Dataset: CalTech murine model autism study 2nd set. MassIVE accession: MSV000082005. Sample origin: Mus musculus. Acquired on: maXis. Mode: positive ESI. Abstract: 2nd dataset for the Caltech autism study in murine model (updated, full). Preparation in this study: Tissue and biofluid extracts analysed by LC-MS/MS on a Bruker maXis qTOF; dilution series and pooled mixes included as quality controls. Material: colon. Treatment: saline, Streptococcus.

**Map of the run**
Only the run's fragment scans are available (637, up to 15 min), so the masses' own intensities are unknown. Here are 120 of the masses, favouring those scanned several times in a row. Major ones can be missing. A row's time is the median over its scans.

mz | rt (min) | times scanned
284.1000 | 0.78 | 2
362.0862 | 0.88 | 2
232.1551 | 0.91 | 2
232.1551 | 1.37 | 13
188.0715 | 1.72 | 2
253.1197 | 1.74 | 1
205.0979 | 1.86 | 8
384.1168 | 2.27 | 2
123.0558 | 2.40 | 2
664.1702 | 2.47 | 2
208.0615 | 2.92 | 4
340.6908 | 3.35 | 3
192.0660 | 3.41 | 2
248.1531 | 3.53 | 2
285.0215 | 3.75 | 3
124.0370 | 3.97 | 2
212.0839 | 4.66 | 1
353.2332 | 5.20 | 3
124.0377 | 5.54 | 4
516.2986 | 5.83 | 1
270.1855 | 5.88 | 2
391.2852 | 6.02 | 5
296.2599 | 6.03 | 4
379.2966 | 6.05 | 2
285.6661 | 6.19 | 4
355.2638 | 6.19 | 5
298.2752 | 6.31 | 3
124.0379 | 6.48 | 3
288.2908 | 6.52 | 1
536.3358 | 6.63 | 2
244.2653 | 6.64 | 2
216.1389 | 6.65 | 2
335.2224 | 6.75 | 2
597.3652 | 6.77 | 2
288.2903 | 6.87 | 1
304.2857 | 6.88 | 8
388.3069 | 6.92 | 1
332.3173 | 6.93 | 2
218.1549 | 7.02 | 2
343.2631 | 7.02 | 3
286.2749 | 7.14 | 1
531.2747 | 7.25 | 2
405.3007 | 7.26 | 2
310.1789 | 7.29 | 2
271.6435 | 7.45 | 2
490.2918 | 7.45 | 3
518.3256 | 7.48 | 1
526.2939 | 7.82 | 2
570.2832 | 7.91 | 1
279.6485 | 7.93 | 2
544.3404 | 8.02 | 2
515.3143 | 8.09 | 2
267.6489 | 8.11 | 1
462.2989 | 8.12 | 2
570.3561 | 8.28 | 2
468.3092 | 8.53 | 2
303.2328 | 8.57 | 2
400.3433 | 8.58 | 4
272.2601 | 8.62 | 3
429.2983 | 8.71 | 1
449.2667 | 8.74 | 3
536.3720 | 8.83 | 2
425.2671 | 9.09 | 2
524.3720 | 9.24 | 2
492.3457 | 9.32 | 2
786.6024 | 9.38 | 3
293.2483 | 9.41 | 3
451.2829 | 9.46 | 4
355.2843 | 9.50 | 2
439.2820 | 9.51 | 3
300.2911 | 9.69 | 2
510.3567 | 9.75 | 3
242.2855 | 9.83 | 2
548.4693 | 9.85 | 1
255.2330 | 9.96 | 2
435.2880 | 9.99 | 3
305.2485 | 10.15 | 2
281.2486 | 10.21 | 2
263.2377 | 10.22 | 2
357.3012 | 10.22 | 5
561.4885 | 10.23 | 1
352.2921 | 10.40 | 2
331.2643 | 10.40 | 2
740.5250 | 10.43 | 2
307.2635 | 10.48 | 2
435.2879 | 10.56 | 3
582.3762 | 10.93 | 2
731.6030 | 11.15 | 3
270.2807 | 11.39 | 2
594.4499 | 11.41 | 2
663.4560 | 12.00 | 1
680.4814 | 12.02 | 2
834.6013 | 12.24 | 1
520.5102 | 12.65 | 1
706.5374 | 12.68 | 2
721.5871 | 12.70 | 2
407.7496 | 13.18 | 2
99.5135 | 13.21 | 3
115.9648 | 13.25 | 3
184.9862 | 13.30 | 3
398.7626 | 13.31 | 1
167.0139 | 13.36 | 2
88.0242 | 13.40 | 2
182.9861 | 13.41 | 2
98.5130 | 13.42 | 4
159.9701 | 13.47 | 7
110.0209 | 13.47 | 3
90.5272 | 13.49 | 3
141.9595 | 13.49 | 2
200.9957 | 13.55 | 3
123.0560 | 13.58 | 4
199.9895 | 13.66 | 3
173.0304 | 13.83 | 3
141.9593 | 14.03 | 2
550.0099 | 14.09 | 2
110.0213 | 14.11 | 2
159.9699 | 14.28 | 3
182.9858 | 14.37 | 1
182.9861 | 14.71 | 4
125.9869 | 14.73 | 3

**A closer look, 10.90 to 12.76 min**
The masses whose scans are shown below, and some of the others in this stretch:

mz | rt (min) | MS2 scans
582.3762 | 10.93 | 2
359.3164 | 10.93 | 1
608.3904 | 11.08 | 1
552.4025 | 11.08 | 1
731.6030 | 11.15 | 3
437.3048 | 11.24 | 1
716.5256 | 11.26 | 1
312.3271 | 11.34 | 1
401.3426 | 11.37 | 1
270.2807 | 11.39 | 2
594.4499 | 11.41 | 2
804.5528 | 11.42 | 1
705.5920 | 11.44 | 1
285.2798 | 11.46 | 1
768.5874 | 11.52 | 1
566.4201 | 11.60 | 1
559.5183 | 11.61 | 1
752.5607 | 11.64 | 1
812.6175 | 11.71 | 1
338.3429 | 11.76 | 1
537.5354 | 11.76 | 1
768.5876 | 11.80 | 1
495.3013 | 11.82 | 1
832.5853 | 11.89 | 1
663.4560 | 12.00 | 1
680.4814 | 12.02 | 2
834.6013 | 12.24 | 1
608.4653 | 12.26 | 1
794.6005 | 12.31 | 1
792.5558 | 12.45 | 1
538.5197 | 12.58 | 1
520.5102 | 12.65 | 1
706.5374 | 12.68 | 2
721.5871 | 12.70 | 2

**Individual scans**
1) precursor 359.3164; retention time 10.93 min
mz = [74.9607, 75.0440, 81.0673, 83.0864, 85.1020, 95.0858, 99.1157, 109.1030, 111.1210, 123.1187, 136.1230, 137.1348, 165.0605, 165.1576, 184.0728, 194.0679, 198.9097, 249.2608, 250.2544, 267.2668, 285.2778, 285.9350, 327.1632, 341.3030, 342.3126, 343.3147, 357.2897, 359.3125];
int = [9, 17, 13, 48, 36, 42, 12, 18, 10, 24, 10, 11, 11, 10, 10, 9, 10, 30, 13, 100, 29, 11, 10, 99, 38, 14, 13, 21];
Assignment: The ion is C21H43O4+. A better scan would help confirm this.

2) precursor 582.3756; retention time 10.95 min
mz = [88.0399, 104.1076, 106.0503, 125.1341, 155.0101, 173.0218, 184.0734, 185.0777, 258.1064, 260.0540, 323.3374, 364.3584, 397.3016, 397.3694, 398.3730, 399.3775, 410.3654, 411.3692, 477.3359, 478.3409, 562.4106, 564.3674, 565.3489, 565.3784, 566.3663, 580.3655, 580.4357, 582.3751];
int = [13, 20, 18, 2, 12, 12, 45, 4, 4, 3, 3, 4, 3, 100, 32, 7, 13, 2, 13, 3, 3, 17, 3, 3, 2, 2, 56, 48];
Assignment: A weak lead: LPS 22:0, C28H56NO9P, [M+H]+.
Assigned peaks:
  88.0399 = C3H6NO2+
  104.1076 = C5H14NO+
  106.0503 = C3H8NO3+
  173.0218 = C3H10O6P+
  184.0734 = C5H15NO4P+
  397.3694 = C25H49O3+
  410.3654 = C25H48NO3+
  477.3359 = C25H50O6P+
  564.3674 = C28H55NO8P+ loss of H2O
  582.3751 = precursor

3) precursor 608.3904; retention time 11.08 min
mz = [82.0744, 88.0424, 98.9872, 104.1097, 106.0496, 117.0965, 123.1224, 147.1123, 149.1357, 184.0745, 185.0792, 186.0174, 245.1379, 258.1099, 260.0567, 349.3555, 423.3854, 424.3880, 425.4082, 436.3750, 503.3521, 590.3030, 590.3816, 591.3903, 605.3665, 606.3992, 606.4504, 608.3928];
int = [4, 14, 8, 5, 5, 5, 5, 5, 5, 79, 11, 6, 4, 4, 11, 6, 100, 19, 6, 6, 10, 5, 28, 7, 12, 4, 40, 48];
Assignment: A weak lead: LPS 24:1, C30H58NO9P, [M+H]+. A better scan would help confirm this.
Assigned peaks:
  106.0496 = C3H8NO3+
  184.0745 = C5H15NO4P+
  186.0174 = C3H9NO6P+
  423.3854 = C27H51O3+
  503.3521 = C27H52O6P+
  608.3928 = precursor

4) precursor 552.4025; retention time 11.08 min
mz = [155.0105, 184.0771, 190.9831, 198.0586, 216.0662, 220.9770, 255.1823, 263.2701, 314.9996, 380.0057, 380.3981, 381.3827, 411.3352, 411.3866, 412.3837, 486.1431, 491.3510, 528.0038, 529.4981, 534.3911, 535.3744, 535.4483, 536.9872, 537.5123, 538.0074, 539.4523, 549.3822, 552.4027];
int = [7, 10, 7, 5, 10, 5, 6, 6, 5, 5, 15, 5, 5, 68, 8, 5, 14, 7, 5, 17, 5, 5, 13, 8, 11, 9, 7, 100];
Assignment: Tentative composition C28H59NO7P+. Class: Glycerophospholipids.
Assigned peaks:
  155.0105 = C3H8O5P+
  184.0771 = C12H10NO+
  411.3866 = C26H51O3+
  491.3510 = C26H52O6P+ loss of C2H7NO
  552.4027 = precursor

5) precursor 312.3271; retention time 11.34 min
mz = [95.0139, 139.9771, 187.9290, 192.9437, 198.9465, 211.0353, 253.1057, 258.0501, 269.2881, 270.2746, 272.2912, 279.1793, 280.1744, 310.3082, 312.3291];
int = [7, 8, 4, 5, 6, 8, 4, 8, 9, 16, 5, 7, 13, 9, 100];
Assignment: Tentative composition C20H42NO+. A better scan would help confirm this.

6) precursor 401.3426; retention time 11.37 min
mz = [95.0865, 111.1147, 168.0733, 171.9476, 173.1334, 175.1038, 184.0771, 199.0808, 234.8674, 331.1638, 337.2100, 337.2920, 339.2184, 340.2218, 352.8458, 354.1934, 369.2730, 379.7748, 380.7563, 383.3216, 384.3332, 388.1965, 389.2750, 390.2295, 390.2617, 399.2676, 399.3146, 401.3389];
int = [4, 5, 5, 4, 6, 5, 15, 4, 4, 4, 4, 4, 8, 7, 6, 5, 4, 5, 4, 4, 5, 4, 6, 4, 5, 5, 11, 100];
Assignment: Fragments with one fitting formula: 173.1334 C13H17+, 95.0865 C7H11+. Formula: undetermined. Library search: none.

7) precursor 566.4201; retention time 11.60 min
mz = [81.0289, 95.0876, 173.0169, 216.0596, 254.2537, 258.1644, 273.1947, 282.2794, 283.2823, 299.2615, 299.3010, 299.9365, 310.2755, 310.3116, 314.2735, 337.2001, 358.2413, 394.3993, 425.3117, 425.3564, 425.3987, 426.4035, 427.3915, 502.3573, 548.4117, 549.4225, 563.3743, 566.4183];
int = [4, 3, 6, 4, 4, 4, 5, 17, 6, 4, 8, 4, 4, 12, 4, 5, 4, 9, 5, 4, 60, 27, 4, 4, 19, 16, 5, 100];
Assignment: Lipid: LPE 24:0 (C29H60NO7P, [M+H]+).
Assigned peaks:
  282.2794 = C18H36NO+
  299.2615 = C18H35O3+
  310.2755 = C19H36NO2+
  310.3116 = C20H40NO+
  548.4117 = C29H59NO6P+ loss of H2O

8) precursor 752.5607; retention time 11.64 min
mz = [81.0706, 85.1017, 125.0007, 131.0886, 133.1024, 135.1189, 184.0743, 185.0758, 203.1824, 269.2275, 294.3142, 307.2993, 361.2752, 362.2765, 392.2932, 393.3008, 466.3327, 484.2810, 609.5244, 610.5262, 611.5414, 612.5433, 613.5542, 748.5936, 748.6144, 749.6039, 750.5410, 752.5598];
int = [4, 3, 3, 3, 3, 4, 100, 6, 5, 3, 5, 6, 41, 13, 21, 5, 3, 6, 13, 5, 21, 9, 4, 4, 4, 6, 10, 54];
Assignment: Tentative composition C43H79NO7P+.
Assigned peaks:
  81.0706 = C6H9+
  184.0743 = C5H15NO4P+
  361.2752 = C23H37O3+
  392.2932 = C20H43NO4P+
  393.3008 = C24H41O4+
  611.5414 = C41H71O3+
  752.5598 = precursor

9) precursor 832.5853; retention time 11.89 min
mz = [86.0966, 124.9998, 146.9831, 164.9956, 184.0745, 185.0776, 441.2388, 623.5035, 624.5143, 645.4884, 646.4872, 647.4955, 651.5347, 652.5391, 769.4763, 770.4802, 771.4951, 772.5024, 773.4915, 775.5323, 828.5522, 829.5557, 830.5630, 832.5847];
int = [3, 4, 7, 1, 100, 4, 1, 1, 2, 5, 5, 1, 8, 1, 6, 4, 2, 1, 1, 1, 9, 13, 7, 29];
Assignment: Likely formula C48H82NO8P ([M+H]+, ion C48H83NO8P+). Class: Glycerophospholipids.
Assigned peaks:
  124.9998 = C2H6O4P+
  184.0745 = C5H15NO4P+
  645.4884 = C36H70O7P+
  646.4872 = C35H69NO7P+
  651.5347 = C36H76O7P+
  832.5847 = precursor

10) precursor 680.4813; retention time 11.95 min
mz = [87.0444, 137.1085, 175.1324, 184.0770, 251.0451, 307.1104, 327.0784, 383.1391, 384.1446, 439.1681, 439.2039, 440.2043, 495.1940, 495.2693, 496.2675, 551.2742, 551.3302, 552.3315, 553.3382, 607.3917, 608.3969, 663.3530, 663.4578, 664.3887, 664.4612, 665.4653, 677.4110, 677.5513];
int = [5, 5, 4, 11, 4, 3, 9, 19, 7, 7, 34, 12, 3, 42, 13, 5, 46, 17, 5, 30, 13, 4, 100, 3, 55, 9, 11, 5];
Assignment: [M+NH4]+ of C42H63O4P, probably Tris(2,4-di-tert-butylphenyl)phosphate, CC(C)(C)c1ccc(OP(=O)(Oc2ccc(C(C)(C)C)cc2C(C)(C)C)Oc2ccc(C(C)(C)C)cc2C(C)(C)C)c(C(C)(C)C)c1. Class: Organic phosphoric acids and derivatives. A better scan would help confirm this.
Assigned peaks:
  184.0770 = C12H10NO+
  327.0784 = C18H16O4P+
  439.2039 = C26H32O4P+
  495.2693 = C30H40O4P+
  551.3302 = C34H48O4P+
  607.3917 = C38H56O4P+ loss of C4H11N
  663.4578 = C42H64O4P+ loss of NH3
Candidates for C42H63O4P [M+NH4]+, with the chance of each:
  75% Tris(2,4-di-tert-butylphenyl)phosphate, CC(C)(C)c1ccc(OP(=O)(Oc2ccc(C(C)(C)C)cc2C(C)(C)C)Oc2ccc(C(C)(C)C)cc2C(C)(C)C)c(C(C)(C)C)c1
  25% not listed

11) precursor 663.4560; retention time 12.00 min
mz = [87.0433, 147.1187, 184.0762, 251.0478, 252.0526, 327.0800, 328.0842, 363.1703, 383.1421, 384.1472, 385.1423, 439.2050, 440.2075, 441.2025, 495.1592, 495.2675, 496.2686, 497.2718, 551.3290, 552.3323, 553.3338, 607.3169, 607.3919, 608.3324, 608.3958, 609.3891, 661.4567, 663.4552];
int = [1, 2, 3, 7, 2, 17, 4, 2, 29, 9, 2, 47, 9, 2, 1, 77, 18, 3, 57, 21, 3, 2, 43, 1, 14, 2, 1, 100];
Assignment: Elutes with scan 10, and the two masses fit one molecule, C42H63O4P, as [M+NH4]+ there and [M+H]+ here. Neutral formula C42H63O4P ([M+H]+); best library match Tris(2,4-di-tert-butylphenyl)phosphate, SMILES CC(C)(C)c1cc(C(C)(C)C)ccc1OP(=O)(Oc1ccc(C(C)(C)C)cc1C(C)(C)C)Oc1ccc(C(C)(C)C)cc1C(C)(C)C. Stereochemistry is not determined. Compound class: Organic acids and derivatives / Organic phosphoric acids and derivatives.
Assigned peaks:
  327.0800 = C18H16O4P+
  383.1421 = C22H24O4P+
  439.2050 = C26H32O4P+
  495.2675 = C30H40O4P+
  551.3290 = C34H48O4P+
  607.3919 = C38H56O4P+ loss of C4H8
  663.4552 = precursor

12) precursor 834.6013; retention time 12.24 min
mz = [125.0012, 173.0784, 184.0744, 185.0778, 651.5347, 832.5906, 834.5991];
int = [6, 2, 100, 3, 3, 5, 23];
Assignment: PC 40:6, C48H84NO8P, [M+H]+; phosphatidylcholine by its class-specific fragments. Only the total of carbons and double bonds is known.
Assigned peaks:
  125.0012 = C2H6O4P+
  184.0744 = C5H15NO4P+
  834.5991 = precursor

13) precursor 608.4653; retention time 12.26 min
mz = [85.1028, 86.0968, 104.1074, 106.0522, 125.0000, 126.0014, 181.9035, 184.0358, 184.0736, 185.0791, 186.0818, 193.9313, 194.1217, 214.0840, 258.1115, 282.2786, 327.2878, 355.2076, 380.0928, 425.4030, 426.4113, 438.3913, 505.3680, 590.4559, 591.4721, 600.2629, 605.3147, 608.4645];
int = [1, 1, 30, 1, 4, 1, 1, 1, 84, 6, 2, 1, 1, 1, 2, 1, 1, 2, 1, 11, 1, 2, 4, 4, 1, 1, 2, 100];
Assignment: Lipid: LPC 24:0 (C32H66NO7P, [M+H]+).
Assigned peaks:
  104.1074 = C5H14NO+
  125.0000 = C2H6O4P+
  184.0736 = C5H15NO4P+
  425.4030 = C27H53O3+
  505.3680 = C27H54O6P+
  590.4559 = C32H65NO6P+ loss of H2O
  608.4645 = precursor

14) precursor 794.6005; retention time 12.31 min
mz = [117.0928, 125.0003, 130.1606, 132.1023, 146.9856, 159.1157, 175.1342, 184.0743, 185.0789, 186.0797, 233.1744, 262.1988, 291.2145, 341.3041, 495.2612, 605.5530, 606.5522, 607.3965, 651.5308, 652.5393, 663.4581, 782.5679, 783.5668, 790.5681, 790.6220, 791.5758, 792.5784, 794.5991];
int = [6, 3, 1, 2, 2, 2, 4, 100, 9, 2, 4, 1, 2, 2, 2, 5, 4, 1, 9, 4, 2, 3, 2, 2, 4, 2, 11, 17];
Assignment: A weak lead: PC O-38:6, C46H82NO7P, [M+H]+. What was isolated is the M+2 isotope of that ion.

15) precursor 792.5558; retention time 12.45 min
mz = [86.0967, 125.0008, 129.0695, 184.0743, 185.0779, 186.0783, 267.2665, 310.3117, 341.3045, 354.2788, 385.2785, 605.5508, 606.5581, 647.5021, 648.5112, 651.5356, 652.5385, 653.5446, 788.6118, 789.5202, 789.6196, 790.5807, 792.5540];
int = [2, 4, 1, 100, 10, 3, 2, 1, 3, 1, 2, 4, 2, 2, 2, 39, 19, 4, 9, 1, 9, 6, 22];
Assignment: The ion is C45H79NO8P+. Class: Glycerophospholipids.
Assigned peaks:
  184.0743 = C5H15NO4P+
  605.5508 = C39H73O4+
  792.5540 = precursor

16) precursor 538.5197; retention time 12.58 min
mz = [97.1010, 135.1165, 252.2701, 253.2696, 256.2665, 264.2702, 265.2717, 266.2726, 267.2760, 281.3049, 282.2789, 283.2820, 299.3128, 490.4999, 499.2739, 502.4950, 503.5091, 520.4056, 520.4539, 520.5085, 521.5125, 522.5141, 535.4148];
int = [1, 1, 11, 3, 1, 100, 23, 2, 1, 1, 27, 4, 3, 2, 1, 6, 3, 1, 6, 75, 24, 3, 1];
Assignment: Lipid: Cer 18:1;O2/16:0 (C34H67NO3, [M+H]+).
Assigned peaks:
  252.2701 = C17H34N+
  264.2702 = C18H34N+

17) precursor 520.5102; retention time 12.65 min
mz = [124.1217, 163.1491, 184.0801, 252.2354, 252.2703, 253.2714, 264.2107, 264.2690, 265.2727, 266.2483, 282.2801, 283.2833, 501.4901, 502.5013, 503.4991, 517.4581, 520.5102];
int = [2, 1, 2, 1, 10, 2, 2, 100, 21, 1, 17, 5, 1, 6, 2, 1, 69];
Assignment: Elutes with scan 16, and the two masses fit one molecule, C34H67NO3, as [M+H]+ there and [M+H-H2O]+ here. [M+H-H2O]+ of Cer 18:1;O2/16:0, C34H67NO3 (rule-based lipid annotation). Double-bond positions are not determined.
Assigned peaks:
  252.2703 = C17H34N+
  264.2690 = C18H34N+
  282.2801 = C18H36NO+
  502.5013 = C34H64NO+ loss of H2O
  520.5102 = precursor

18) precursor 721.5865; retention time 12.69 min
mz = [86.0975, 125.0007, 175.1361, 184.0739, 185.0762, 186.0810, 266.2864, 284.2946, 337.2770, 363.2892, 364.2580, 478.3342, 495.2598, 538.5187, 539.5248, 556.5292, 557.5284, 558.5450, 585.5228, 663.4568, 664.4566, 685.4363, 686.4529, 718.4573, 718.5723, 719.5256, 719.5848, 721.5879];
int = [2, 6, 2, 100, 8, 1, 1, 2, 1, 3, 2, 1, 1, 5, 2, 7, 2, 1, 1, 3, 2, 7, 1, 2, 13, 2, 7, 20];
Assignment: Probably SM 34:0;O3, C39H81N2O7P, as [M+H]+. A better scan would help confirm this.
Assigned peaks:
  125.0007 = C2H6O4P+
  184.0739 = C5H15NO4P+
  721.5879 = precursor

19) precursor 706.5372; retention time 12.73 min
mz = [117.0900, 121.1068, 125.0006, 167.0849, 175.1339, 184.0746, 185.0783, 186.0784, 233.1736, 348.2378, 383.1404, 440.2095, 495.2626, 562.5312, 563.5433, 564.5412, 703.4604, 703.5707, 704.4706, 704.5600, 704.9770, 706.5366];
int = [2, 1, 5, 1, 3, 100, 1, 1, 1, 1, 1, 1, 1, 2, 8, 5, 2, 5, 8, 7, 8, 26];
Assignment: phosphatidylcholine; PC 30:0; C38H76NO8P; [M+H]+. Sum composition; the individual chains are not resolved.
Assigned peaks:
  125.0006 = C2H6O4P+
  184.0746 = C5H15NO4P+
  563.5433 = C37H71O3+
  564.5412 = C36H70NO3+
  706.5366 = precursor

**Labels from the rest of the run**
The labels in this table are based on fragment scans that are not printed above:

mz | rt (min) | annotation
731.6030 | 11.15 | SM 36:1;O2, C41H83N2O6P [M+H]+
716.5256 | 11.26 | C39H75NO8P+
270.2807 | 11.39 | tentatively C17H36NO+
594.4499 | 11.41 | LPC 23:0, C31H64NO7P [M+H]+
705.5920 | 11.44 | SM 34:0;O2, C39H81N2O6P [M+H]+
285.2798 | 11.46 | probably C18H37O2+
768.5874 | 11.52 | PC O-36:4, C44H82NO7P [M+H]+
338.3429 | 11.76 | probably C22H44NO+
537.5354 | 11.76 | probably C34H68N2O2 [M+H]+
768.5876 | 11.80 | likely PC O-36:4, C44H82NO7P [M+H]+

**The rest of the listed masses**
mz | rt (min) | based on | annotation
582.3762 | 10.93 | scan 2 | tentatively LPS 22:0, C28H56NO9P [M+H]+
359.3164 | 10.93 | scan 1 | probably C21H43O4+
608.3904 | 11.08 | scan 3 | tentatively LPS 24:1, C30H58NO9P [M+H]+
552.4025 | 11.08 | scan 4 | tentatively C28H59NO7P+
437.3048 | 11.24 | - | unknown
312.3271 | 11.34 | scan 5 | tentatively C20H42NO+
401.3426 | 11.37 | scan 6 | unknown
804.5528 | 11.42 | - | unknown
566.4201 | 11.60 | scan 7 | LPE 24:0, C29H60NO7P [M+H]+
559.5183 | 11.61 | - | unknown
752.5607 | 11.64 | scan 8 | tentatively C43H79NO7P+
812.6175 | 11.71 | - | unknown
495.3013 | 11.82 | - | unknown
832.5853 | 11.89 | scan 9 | probably C48H82NO8P [M+H]+
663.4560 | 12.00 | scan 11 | putatively Tris(2,4-di-tert-butylphenyl)phosphate, C42H63O4P [M+H]+, usually a lab contaminant
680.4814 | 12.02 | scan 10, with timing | probably [M+NH4]+ of the molecule that gives 663.4560 (putatively Tris(2,4-di-tert-butylphenyl)phosphate), usually a lab contaminant
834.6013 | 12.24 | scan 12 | PC 40:6, C48H84NO8P [M+H]+
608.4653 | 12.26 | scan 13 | LPC 24:0, C32H66NO7P [M+H]+
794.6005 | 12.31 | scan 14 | perhaps an isotope peak of C46H83NO7P+
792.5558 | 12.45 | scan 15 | C45H79NO8P+
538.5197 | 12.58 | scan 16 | Cer 18:1;O2/16:0, C34H67NO3 [M+H]+
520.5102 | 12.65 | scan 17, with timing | probably [M+H-H2O]+ of the molecule that gives 538.5197 (Cer 18:1;O2/16:0)
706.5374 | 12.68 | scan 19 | PC 30:0, C38H76NO8P [M+H]+
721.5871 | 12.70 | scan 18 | likely SM 34:0;O3, C39H81N2O7P [M+H]+

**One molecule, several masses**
- At 12.00 min, 2 masses probably come from one molecule, putatively Tris(2,4-di-tert-butylphenyl)phosphate (C42H63O4P), usually a lab contaminant: 663.4560 [M+H]+ and 680.4814 [M+NH4]+.
- At 12.58 min, 2 masses probably come from one molecule, Cer 18:1;O2/16:0 (C34H67NO3): 538.5197 [M+H]+ and 520.5102 [M+H-H2O]+.